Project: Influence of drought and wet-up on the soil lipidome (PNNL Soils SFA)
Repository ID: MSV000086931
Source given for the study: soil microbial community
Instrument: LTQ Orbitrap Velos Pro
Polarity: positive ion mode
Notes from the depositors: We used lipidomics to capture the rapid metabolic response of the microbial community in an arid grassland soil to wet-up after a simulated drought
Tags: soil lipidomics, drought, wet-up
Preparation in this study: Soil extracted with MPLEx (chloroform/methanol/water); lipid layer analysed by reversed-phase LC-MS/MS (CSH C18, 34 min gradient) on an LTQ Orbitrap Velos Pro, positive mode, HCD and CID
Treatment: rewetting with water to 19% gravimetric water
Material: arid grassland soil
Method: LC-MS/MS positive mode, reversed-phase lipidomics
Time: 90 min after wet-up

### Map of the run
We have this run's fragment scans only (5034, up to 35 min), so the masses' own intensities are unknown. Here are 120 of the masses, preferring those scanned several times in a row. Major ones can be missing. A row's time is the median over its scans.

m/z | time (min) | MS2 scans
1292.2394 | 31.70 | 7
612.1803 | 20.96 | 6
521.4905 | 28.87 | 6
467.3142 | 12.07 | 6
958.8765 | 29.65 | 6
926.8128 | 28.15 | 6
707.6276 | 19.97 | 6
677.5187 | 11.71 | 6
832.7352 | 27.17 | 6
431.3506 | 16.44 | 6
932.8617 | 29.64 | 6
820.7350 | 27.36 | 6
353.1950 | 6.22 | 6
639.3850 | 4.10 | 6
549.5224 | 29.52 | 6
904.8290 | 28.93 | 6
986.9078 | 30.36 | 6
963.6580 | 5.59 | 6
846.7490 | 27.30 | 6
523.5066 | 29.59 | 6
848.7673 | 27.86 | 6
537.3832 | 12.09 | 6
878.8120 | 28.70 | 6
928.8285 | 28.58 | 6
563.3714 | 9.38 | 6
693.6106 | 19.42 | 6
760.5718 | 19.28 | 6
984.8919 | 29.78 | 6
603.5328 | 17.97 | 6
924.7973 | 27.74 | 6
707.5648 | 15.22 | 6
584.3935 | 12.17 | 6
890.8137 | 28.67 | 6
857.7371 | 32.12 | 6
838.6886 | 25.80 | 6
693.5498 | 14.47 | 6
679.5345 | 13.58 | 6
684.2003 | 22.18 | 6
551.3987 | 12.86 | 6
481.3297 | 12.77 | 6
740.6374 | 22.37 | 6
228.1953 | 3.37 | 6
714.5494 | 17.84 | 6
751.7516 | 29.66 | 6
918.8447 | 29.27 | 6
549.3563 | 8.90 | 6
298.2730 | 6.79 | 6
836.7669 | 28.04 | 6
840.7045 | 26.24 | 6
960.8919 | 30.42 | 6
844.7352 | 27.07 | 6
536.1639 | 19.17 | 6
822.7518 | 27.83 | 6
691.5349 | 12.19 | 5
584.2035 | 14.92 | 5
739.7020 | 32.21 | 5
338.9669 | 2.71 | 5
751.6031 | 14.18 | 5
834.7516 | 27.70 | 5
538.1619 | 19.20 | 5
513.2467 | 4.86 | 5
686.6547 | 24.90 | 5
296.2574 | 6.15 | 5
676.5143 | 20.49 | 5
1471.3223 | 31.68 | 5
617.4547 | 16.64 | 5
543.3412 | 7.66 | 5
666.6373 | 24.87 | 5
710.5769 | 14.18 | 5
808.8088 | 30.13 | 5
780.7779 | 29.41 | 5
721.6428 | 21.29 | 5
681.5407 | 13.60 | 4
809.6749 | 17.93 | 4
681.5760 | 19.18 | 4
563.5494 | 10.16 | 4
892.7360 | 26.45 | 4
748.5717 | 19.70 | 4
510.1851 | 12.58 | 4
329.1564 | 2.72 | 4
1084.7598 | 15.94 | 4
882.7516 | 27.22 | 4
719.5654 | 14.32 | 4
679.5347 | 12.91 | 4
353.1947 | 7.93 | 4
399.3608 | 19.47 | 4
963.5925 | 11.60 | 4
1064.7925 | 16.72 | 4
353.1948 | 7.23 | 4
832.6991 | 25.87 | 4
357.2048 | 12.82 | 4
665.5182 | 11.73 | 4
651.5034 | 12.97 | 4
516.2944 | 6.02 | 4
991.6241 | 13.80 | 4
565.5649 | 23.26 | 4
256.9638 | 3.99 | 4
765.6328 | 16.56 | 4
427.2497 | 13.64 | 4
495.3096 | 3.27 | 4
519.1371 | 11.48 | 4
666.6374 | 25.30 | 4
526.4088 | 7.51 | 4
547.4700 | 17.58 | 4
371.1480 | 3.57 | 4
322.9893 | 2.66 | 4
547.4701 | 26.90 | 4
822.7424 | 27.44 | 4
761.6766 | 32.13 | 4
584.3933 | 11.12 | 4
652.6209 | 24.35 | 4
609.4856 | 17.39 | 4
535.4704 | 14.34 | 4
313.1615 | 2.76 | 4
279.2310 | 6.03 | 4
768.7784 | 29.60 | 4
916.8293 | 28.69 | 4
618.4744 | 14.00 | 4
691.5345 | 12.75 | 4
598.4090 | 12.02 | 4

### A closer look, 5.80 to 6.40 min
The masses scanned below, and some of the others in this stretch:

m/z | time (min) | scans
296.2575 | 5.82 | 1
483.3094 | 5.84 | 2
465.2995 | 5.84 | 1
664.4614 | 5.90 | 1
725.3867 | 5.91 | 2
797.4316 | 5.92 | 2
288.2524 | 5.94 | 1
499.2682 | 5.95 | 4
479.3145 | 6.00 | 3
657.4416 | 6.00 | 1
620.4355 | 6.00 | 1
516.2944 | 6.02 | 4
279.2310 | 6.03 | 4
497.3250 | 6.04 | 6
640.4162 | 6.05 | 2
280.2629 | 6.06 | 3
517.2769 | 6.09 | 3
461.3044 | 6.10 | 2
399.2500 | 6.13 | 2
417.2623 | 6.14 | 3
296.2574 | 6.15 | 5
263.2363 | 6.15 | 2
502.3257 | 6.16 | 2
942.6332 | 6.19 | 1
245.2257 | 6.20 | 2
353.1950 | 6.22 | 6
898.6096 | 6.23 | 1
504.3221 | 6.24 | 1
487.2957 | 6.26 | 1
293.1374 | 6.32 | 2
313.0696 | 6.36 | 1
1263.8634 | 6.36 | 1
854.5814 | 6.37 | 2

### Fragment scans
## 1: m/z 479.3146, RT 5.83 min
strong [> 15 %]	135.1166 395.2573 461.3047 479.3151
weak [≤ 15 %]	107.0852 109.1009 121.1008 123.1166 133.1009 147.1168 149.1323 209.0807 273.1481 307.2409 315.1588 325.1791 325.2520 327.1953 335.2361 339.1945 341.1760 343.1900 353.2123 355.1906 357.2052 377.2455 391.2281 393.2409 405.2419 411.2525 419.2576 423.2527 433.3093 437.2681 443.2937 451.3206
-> Best ion formula, uncertain: C31H43O4+. This ion alone may not settle the call.
Assigned peaks: 479.3151: C31H43O4+ precursor; 461.3047: C31H41O3+ (H2O lost); 451.3206: C30H43O3+ (CO lost); 443.2937: C31H39O2+ (2 H2O lost); 437.2681: C28H37O4+ (C3H6 lost); 433.3093: C30H41O2+ (CH2O2 lost); 423.2527: C27H35O4+ (C4H8 lost); 419.2576: C28H35O3+ (C3H8O lost); 411.2525: C26H35O4+ (C5H8 lost); 405.2419: C27H33O3+ (C4H10O lost); 395.2573: C26H35O3+ (C5H8O lost); 393.2409: C26H33O3+ (C5H10O lost); 377.2455: C26H33O2+; 357.2052: C22H29O4+; 355.1906: C22H27O4+; 343.1900: C21H27O4+; 339.1945: C22H27O3+; 335.2361: C24H31O+; 327.1953: C21H27O3+; 325.2520: C23H33O+; 325.1791: C21H25O3+; 315.1588: C19H23O4+; 307.2409: C23H31+; 273.1481: C17H21O3+; 209.0807: C11H13O4+; 149.1323: C11H17+; 147.1168: C11H15+; 135.1166: C10H15+; 133.1009: C10H13+; 123.1166: C9H15+; 121.1008: C9H13+; 109.1009: C8H13+; 107.0852: C8H11+

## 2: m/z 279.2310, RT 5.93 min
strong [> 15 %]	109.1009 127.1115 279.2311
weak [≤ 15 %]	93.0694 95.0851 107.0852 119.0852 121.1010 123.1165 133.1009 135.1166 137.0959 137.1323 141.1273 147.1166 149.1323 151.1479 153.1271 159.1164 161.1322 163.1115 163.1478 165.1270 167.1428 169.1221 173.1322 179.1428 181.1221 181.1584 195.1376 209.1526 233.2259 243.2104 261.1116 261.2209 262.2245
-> Composition C18H31O2+; not identified further.
Assigned peaks: 279.2311: C18H31O2+ precursor; 261.2209: C18H29O+ (H2O lost); 243.2104: C18H27+ (2 H2O lost); 233.2259: C17H29+ (CH2O2 lost); 209.1526: C13H21O2+ (C5H10 lost); 195.1376: C12H19O2+ (C6H12 lost); 181.1584: C12H21O+ (C6H10O lost); 181.1221: C11H17O2+ (C7H14 lost); 179.1428: C12H19O+; 169.1221: C10H17O2+; 167.1428: C11H19O+; 165.1270: C11H17O+; 163.1478: C12H19+; 163.1115: C11H15O+; 161.1322: C12H17+; 153.1271: C10H17O+; 151.1479: C11H19+; 149.1323: C11H17+; 147.1166: C11H15+; 141.1273: C9H17O+; 137.1323: C10H17+; 137.0959: C9H13O+; 135.1166: C10H15+; 133.1009: C10H13+; 127.1115: C8H15O+; 123.1165: C9H15+; 121.1010: C9H13+; 119.0852: C9H11+; 109.1009: C8H13+; 107.0852: C8H11+; 95.0851: C7H11+; 93.0694: C7H9+

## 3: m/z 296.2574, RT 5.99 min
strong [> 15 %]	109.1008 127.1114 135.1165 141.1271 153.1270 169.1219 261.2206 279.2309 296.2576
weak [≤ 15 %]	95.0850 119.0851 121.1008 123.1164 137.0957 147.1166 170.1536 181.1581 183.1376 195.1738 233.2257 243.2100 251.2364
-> Composition C18H34NO2+; not identified further.
Assigned peaks: 296.2576: C18H34NO2+ precursor; 279.2309: C18H31O2+ (NH3 lost); 261.2206: C18H29O+ (H2O + NH3 lost); 251.2364: C17H31O+ (CH3NO lost); 243.2100: C18H27+ (2 H2O + NH3 lost); 233.2257: C17H29+ (CH5NO2 lost); 195.1738: C13H23O+; 183.1376: C11H19O2+; 181.1581: C12H21O+; 170.1536: C10H20NO+; 169.1219: C10H17O2+; 153.1270: C10H17O+; 147.1166: C11H15+; 141.1271: C9H17O+; 137.0957: C9H13O+; 135.1165: C10H15+; 127.1114: C8H15O+; 123.1164: C9H15+; 121.1008: C9H13+; 119.0851: C9H11+; 109.1008: C8H13+; 95.0850: C7H11+

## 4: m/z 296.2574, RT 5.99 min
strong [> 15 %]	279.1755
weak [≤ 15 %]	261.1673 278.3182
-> Composition C18H34NO2+; not identified further. This scan alone may not settle the call. Some main peaks are unassigned, so the spectrum may be mixed.

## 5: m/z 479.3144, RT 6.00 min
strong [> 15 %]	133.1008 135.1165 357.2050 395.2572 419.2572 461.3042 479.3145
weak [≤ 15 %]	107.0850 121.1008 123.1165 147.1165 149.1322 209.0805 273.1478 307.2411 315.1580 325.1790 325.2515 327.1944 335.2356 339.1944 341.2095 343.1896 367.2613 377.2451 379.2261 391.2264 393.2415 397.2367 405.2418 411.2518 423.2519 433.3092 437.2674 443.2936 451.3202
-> Composition C31H43O4+; not identified further. This ion alone may not settle the call.
Assigned peaks: 479.3145: C31H43O4+ precursor; 461.3042: C31H41O3+ (H2O lost); 451.3202: C30H43O3+ (CO lost); 443.2936: C31H39O2+ (2 H2O lost); 437.2674: C28H37O4+ (C3H6 lost); 433.3092: C30H41O2+ (CH2O2 lost); 423.2519: C27H35O4+ (C4H8 lost); 419.2572: C28H35O3+ (C3H8O lost); 411.2518: C26H35O4+ (C5H8 lost); 405.2418: C27H33O3+ (C4H10O lost); 397.2367: C25H33O4+ (C6H10 lost); 395.2572: C26H35O3+ (C5H8O lost); 393.2415: C26H33O3+ (C5H10O lost); 391.2264: C26H31O3+ (C5H12O lost); 379.2261: C25H31O3+; 377.2451: C26H33O2+; 367.2613: C25H35O2+; 357.2050: C22H29O4+; 343.1896: C21H27O4+; 341.2095: C22H29O3+; 339.1944: C22H27O3+; 335.2356: C24H31O+; 327.1944: C21H27O3+; 325.2515: C23H33O+; 325.1790: C21H25O3+; 315.1580: C19H23O4+; 307.2411: C23H31+; 273.1478: C17H21O3+; 209.0805: C11H13O4+; 149.1322: C11H17+; 147.1165: C11H15+; 135.1165: C10H15+; 133.1008: C10H13+; 123.1165: C9H15+; 121.1008: C9H13+; 107.0850: C8H11+

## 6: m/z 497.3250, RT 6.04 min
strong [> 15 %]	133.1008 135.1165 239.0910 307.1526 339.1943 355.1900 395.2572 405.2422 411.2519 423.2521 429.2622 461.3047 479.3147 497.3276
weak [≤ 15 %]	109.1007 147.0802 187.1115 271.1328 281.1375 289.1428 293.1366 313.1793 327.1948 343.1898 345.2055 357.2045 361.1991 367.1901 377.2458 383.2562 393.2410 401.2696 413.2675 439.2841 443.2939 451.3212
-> Composition C31H45O5+; not identified further.
Assigned peaks: 497.3276: C31H45O5+ precursor; 479.3147: C31H43O4+ (H2O lost); 461.3047: C31H41O3+ (2 H2O lost); 451.3212: C30H43O3+ (CH2O2 lost); 443.2939: C31H39O2+ (3 H2O lost); 439.2841: C28H39O4+ (C3H6O lost); 429.2622: C26H37O5+ (C5H8 lost); 423.2521: C27H35O4+ (C4H10O lost); 413.2675: C26H37O4+ (C5H8O lost); 411.2519: C26H35O4+ (C5H10O lost); 395.2572: C26H35O3+; 393.2410: C26H33O3+; 383.2562: C25H35O3+; 377.2458: C26H33O2+; 367.1901: C23H27O4+; 361.1991: C21H29O5+; 357.2045: C22H29O4+; 355.1900: C22H27O4+; 345.2055: C21H29O4+; 343.1898: C21H27O4+; 339.1943: C22H27O3+; 327.1948: C21H27O3+; 313.1793: C20H25O3+; 307.1526: C17H23O5+; 293.1366: C16H21O5+; 289.1428: C17H21O4+; 281.1375: C15H21O5+; 271.1328: C17H19O3+; 239.0910: C12H15O5+; 187.1115: C13H15O+; 147.0802: C10H11O+; 135.1165: C10H15+; 133.1008: C10H13+; 109.1007: C8H13+

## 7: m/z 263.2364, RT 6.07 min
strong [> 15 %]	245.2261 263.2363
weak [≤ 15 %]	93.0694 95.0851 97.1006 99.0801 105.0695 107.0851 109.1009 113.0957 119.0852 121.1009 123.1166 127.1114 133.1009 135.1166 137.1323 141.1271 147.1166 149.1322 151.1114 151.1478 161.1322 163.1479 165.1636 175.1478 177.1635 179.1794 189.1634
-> Composition C18H31O+; not identified further. Likely class: Fatty Acyls.
Assigned peaks: 263.2363: C18H31O+ precursor; 245.2261: C18H29+ (H2O lost); 189.1634: C14H21+ (C4H10O lost); 179.1794: C13H23+ (C5H8O lost); 177.1635: C13H21+ (C5H10O lost); 175.1478: C13H19+ (C5H12O lost); 165.1636: C12H21+ (C6H10O lost); 163.1479: C12H19+; 161.1322: C12H17+; 151.1478: C11H19+; 151.1114: C10H15O+; 149.1322: C11H17+; 147.1166: C11H15+; 141.1271: C9H17O+; 137.1323: C10H17+; 135.1166: C10H15+; 133.1009: C10H13+; 127.1114: C8H15O+; 123.1166: C9H15+; 121.1009: C9H13+; 119.0852: C9H11+; 113.0957: C7H13O+; 109.1009: C8H13+; 107.0851: C8H11+; 105.0695: C8H9+; 99.0801: C6H11O+; 97.1006: C7H13+; 95.0851: C7H11+; 93.0694: C7H9+

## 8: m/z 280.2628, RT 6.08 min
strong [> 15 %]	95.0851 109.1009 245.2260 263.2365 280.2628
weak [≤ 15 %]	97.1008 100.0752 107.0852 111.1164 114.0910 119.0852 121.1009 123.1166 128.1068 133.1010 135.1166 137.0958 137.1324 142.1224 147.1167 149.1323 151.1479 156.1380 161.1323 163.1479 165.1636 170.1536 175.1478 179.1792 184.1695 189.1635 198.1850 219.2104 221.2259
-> Composition C18H34NO+; not identified further.
Assigned peaks: 280.2628: C18H34NO+ precursor; 263.2365: C18H31O+ (NH3 lost); 245.2260: C18H29+ (H2O + NH3 lost); 221.2259: C16H29+ (C2H5NO lost); 219.2104: C16H27+ (C2H7NO lost); 198.1850: C12H24NO+ (C6H10 lost); 184.1695: C11H22NO+ (C7H12 lost); 179.1792: C13H23+; 170.1536: C10H20NO+; 165.1636: C12H21+; 163.1479: C12H19+; 156.1380: C9H18NO+; 151.1479: C11H19+; 149.1323: C11H17+; 147.1167: C11H15+; 142.1224: C8H16NO+; 137.1324: C10H17+; 137.0958: C9H13O+; 135.1166: C10H15+; 133.1010: C10H13+; 128.1068: C7H14NO+; 123.1166: C9H15+; 121.1009: C9H13+; 119.0852: C9H11+; 114.0910: C6H12NO+; 111.1164: C8H15+; 109.1009: C8H13+; 107.0852: C8H11+; 100.0752: C5H10NO+; 97.1008: C7H13+; 95.0851: C7H11+

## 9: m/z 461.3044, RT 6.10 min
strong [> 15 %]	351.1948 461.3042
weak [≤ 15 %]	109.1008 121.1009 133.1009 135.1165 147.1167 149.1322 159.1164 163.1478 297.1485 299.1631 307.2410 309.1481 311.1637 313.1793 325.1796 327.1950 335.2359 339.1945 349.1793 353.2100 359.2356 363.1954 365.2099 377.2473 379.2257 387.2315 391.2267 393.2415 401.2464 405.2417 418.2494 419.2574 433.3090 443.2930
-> Formula only (level 4): ion C31H41O3+; adduct uncertain.
Assigned peaks: 461.3042: C31H41O3+ precursor; 443.2930: C31H39O2+ (H2O lost); 433.3090: C30H41O2+ (CO lost); 419.2574: C28H35O3+ (C3H6 lost); 418.2494: C28H34O3+•; 405.2417: C27H33O3+ (C4H8 lost); 401.2464: C28H33O2+ (C3H8O lost); 393.2415: C26H33O3+ (C5H8 lost); 391.2267: C26H31O3+ (C5H10 lost); 387.2315: C27H31O2+ (C4H10O lost); 379.2257: C25H31O3+ (C6H10 lost); 377.2473: C26H33O2+ (C5H8O lost); 365.2099: C24H29O3+ (C7H12 lost); 363.1954: C24H27O3+ (C7H14 lost); 359.2356: C26H31O+; 353.2100: C23H29O3+; 351.1948: C23H27O3+; 349.1793: C23H25O3+; 339.1945: C22H27O3+; 335.2359: C24H31O+; 327.1950: C21H27O3+; 325.1796: C21H25O3+; 313.1793: C20H25O3+; 311.1637: C20H23O3+; 309.1481: C20H21O3+; 307.2410: C23H31+; 299.1631: C19H23O3+; 297.1485: C19H21O3+; 163.1478: C12H19+; 159.1164: C12H15+; 149.1322: C11H17+; 147.1167: C11H15+; 135.1165: C10H15+; 133.1009: C10H13+; 121.1009: C9H13+; 109.1008: C8H13+

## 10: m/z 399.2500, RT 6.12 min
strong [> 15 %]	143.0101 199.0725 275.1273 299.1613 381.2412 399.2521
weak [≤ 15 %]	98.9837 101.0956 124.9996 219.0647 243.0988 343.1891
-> Level 3: C18H39O7P | [M+H]+ | Tri(butoxyethyl)phosphate or isomer | CCCCOCCOP(=O)(OCCOCCCC)OCCOCCCC.
Assigned peaks: 399.2521: C18H40O7P+ precursor; 299.1613: C12H28O6P+; 243.0988: C8H20O6P+; 199.0725: C6H16O5P+; 143.0101: C2H8O5P+; 124.9996: C2H6O4P+; 101.0956: C6H13O+; 98.9837: H4O4P+

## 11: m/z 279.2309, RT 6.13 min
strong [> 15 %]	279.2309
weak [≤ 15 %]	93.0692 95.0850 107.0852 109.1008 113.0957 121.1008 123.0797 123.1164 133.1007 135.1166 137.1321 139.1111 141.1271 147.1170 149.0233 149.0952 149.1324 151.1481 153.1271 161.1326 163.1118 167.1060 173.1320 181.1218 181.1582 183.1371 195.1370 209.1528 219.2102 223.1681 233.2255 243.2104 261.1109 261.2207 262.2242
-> Composition C18H31O2+; not identified further.
Assigned peaks: 279.2309: C18H31O2+ precursor; 261.2207: C18H29O+ (H2O lost); 243.2104: C18H27+ (2 H2O lost); 233.2255: C17H29+ (CH2O2 lost); 223.1681: C14H23O2+ (C4H8 lost); 219.2102: C16H27+ (C2H4O2 lost); 209.1528: C13H21O2+ (C5H10 lost); 195.1370: C12H19O2+ (C6H12 lost); 183.1371: C11H19O2+ (C7H12 lost); 181.1582: C12H21O+ (C6H10O lost); 181.1218: C11H17O2+ (C7H14 lost); 167.1060: C10H15O2+; 163.1118: C11H15O+; 161.1326: C12H17+; 153.1271: C10H17O+; 151.1481: C11H19+; 149.1324: C11H17+; 149.0952: C10H13O+; 147.1170: C11H15+; 141.1271: C9H17O+; 139.1111: C9H15O+; 137.1321: C10H17+; 135.1166: C10H15+; 133.1007: C10H13+; 123.1164: C9H15+; 123.0797: C8H11O+; 121.1008: C9H13+; 113.0957: C7H13O+; 109.1008: C8H13+; 107.0852: C8H11+; 95.0850: C7H11+; 93.0692: C7H9+

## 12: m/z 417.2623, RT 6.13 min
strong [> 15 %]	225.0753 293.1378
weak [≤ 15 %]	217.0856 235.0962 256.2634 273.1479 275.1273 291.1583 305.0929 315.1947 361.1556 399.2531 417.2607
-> Composition C25H37O5+; not identified further.
Assigned peaks: 417.2607: C25H37O5+ precursor; 399.2531: C25H35O4+ (H2O lost); 315.1947: C20H27O3+; 293.1378: C16H21O5+; 291.1583: C17H23O4+; 275.1273: C16H19O4+; 273.1479: C17H21O3+; 235.0962: C13H15O4+; 225.0753: C11H13O5+; 217.0856: C13H13O3+

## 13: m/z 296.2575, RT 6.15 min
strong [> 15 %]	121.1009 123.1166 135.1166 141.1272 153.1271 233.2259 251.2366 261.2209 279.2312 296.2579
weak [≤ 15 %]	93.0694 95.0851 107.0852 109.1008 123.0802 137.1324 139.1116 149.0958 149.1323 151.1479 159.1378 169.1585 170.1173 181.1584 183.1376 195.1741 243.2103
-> Composition C18H34NO2+; not identified further.
Assigned peaks: 296.2579: C18H34NO2+ precursor; 279.2312: C18H31O2+ (NH3 lost); 261.2209: C18H29O+ (H2O + NH3 lost); 251.2366: C17H31O+ (CH3NO lost); 243.2103: C18H27+ (2 H2O + NH3 lost); 233.2259: C17H29+ (CH5NO2 lost); 195.1741: C13H23O+; 183.1376: C11H19O2+; 181.1584: C12H21O+; 170.1173: C9H16NO2+; 169.1585: C11H21O+; 159.1378: C9H19O2+; 153.1271: C10H17O+; 151.1479: C11H19+; 149.1323: C11H17+; 149.0958: C10H13O+; 141.1272: C9H17O+; 139.1116: C9H15O+; 137.1324: C10H17+; 135.1166: C10H15+; 123.1166: C9H15+; 123.0802: C8H11O+; 121.1009: C9H13+; 109.1008: C8H13+; 107.0852: C8H11+; 95.0851: C7H11+; 93.0694: C7H9+

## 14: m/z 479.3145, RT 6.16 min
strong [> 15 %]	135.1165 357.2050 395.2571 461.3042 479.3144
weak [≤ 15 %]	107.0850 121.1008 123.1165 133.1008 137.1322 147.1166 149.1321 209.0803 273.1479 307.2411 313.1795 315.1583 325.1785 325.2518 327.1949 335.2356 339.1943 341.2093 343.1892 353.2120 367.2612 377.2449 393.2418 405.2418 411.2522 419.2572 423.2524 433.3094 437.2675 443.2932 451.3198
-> Best ion formula, uncertain: C31H43O4+. This ion alone may not settle the call.
Assigned peaks: 479.3144: C31H43O4+ precursor; 461.3042: C31H41O3+ (H2O lost); 451.3198: C30H43O3+ (CO lost); 443.2932: C31H39O2+ (2 H2O lost); 437.2675: C28H37O4+ (C3H6 lost); 433.3094: C30H41O2+ (CH2O2 lost); 423.2524: C27H35O4+ (C4H8 lost); 419.2572: C28H35O3+ (C3H8O lost); 411.2522: C26H35O4+ (C5H8 lost); 405.2418: C27H33O3+ (C4H10O lost); 395.2571: C26H35O3+ (C5H8O lost); 393.2418: C26H33O3+ (C5H10O lost); 377.2449: C26H33O2+; 367.2612: C25H35O2+; 357.2050: C22H29O4+; 343.1892: C21H27O4+; 341.2093: C22H29O3+; 339.1943: C22H27O3+; 335.2356: C24H31O+; 327.1949: C21H27O3+; 325.2518: C23H33O+; 325.1785: C21H25O3+; 315.1583: C19H23O4+; 313.1795: C20H25O3+; 307.2411: C23H31+; 273.1479: C17H21O3+; 209.0803: C11H13O4+; 149.1321: C11H17+; 147.1166: C11H15+; 137.1322: C10H17+; 135.1165: C10H15+; 133.1008: C10H13+; 123.1165: C9H15+; 121.1008: C9H13+; 107.0850: C8H11+

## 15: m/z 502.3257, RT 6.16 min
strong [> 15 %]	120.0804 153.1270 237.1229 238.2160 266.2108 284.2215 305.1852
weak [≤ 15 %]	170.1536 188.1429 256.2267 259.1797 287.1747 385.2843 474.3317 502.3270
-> C28H44N3O5+; most likely C28H43N3O5 as [M+H]+. No structure assigned.
Assigned peaks: 502.3270: C28H44N3O5+ precursor; 474.3317: C27H44N3O4+ (CO lost); 385.2843: C24H37N2O2+; 305.1852: C17H25N2O3+; 287.1747: C17H23N2O2+; 284.2215: C16H30NO3+; 266.2108: C16H28NO2+; 259.1797: C16H23N2O+; 256.2267: C15H30NO2+; 238.2160: C15H28NO+; 237.1229: C12H17N2O3+; 188.1429: C13H18N+; 170.1536: C10H20NO+; 153.1270: C10H17O+; 120.0804: C8H10N+

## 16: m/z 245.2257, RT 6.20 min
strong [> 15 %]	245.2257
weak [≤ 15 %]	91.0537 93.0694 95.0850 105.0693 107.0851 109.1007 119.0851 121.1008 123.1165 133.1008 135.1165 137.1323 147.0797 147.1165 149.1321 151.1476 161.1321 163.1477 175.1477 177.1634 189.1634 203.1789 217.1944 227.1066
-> Composition C18H29+; not identified further.
Assigned peaks: 245.2257: C18H29+ precursor; 217.1944: C16H25+ (C2H4 lost); 203.1789: C15H23+ (C3H6 lost); 189.1634: C14H21+ (C4H8 lost); 177.1634: C13H21+ (C5H8 lost); 175.1477: C13H19+ (C5H10 lost); 163.1477: C12H19+ (C6H10 lost); 161.1321: C12H17+ (C6H12 lost); 151.1476: C11H19+ (C7H10 lost); 149.1321: C11H17+ (C7H12 lost); 147.1165: C11H15+ (C7H14 lost); 137.1323: C10H17+; 135.1165: C10H15+; 133.1008: C10H13+; 123.1165: C9H15+; 121.1008: C9H13+; 119.0851: C9H11+; 109.1007: C8H13+; 107.0851: C8H11+; 105.0693: C8H9+; 95.0850: C7H11+; 93.0694: C7H9+; 91.0537: C7H7+

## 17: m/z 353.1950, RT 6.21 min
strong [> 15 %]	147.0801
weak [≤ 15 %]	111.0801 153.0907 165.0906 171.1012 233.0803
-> Composition C19H29O6+; not identified further.
Assigned peaks: 171.1012: C9H15O3+; 165.0906: C10H13O2+; 153.0907: C9H13O2+; 147.0801: C10H11O+; 111.0801: C7H11O+

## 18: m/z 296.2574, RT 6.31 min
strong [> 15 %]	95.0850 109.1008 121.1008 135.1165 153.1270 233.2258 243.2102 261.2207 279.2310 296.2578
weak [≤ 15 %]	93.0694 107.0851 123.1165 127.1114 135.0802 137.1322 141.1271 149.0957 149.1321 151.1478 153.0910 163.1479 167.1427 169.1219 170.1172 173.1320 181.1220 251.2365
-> Composition C18H34NO2+; not identified further.
Assigned peaks: 296.2578: C18H34NO2+ precursor; 279.2310: C18H31O2+ (NH3 lost); 261.2207: C18H29O+ (H2O + NH3 lost); 251.2365: C17H31O+ (CH3NO lost); 243.2102: C18H27+ (2 H2O + NH3 lost); 233.2258: C17H29+ (CH5NO2 lost); 181.1220: C11H17O2+; 170.1172: C9H16NO2+; 169.1219: C10H17O2+; 167.1427: C11H19O+; 163.1479: C12H19+; 153.1270: C10H17O+; 153.0910: C9H13O2+; 151.1478: C11H19+; 149.1321: C11H17+; 149.0957: C10H13O+; 141.1271: C9H17O+; 137.1322: C10H17+; 135.1165: C10H15+; 135.0802: C9H11O+; 127.1114: C8H15O+; 123.1165: C9H15+; 121.1008: C9H13+; 109.1008: C8H13+; 107.0851: C8H11+; 95.0850: C7H11+; 93.0694: C7H9+

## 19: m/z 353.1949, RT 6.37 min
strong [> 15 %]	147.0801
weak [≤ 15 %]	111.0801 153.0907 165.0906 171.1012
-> C19H29O6+; most likely C19H28O6 as [M+H]+. No structure assigned.
Assigned peaks: 171.1012: C9H15O3+; 165.0906: C10H13O2+; 153.0907: C9H13O2+; 147.0801: C10H11O+; 111.0801: C7H11O+

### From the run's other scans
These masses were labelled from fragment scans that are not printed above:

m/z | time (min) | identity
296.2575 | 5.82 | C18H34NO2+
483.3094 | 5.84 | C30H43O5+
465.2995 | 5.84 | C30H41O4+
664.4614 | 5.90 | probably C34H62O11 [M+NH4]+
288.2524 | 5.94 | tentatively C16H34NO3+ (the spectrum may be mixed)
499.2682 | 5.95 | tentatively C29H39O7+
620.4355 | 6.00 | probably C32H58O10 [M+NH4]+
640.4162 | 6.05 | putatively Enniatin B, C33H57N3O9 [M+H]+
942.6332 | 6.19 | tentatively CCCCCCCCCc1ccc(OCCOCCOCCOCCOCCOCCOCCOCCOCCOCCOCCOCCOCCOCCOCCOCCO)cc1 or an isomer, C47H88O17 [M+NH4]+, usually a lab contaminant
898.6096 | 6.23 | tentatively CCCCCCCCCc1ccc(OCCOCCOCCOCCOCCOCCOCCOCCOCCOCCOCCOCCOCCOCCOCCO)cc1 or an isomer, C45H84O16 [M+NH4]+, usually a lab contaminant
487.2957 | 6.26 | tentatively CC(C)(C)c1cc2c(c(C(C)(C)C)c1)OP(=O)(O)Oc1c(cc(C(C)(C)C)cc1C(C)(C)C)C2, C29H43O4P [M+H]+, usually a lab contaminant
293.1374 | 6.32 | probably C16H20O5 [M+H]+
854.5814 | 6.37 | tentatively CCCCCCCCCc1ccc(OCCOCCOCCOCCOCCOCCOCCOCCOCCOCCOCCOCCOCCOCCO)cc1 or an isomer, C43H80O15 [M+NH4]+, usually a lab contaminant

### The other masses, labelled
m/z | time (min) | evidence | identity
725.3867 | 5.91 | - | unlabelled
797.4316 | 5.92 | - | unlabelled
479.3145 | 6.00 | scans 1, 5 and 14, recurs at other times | tentatively C31H43O4+ (perhaps background, or a peak's tail)
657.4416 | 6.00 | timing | probably [M+NH4]+ of the molecule that gives 640.4162 (putatively Enniatin B)
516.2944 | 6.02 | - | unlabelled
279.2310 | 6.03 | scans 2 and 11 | C18H31O2+
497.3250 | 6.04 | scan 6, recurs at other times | C31H45O5+ (perhaps background, or a peak's tail)
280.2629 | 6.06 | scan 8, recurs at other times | C18H34NO+ (perhaps background, or a peak's tail)
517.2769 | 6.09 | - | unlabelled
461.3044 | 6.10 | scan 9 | C31H41O3+
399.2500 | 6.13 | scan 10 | tentatively Tri(butoxyethyl)phosphate or an isomer, C18H39O7P [M+H]+, usually a lab contaminant
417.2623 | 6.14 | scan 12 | C25H37O5+
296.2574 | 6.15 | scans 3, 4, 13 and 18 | C18H34NO2+
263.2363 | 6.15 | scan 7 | C18H31O+
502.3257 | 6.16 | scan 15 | probably C28H43N3O5 [M+H]+
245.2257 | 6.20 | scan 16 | C18H29+
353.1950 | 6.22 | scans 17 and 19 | probably C19H28O6 [M+H]+
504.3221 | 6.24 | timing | probably [M+NH4]+ of the molecule that gives 487.2957 (C29H43O4P), usually a lab contaminant
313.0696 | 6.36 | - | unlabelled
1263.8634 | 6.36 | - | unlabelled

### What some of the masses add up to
- At 6.05 min, 2 masses probably come from one molecule, putatively Enniatin B (C33H57N3O9): 640.4162 [M+H]+ and 657.4416 [M+NH4]+.
- At 6.26 min, 2 masses probably come from one molecule, tentatively CC(C)(C)c1cc2c(c(C(C)(C)C)c1)OP(=O)(O)Oc1c(cc(C(C)(C)C)cc1C(C)(C)C)C2 (C29H43O4P), usually a lab contaminant: 487.2957 [M+H]+ and 504.3221 [M+NH4]+.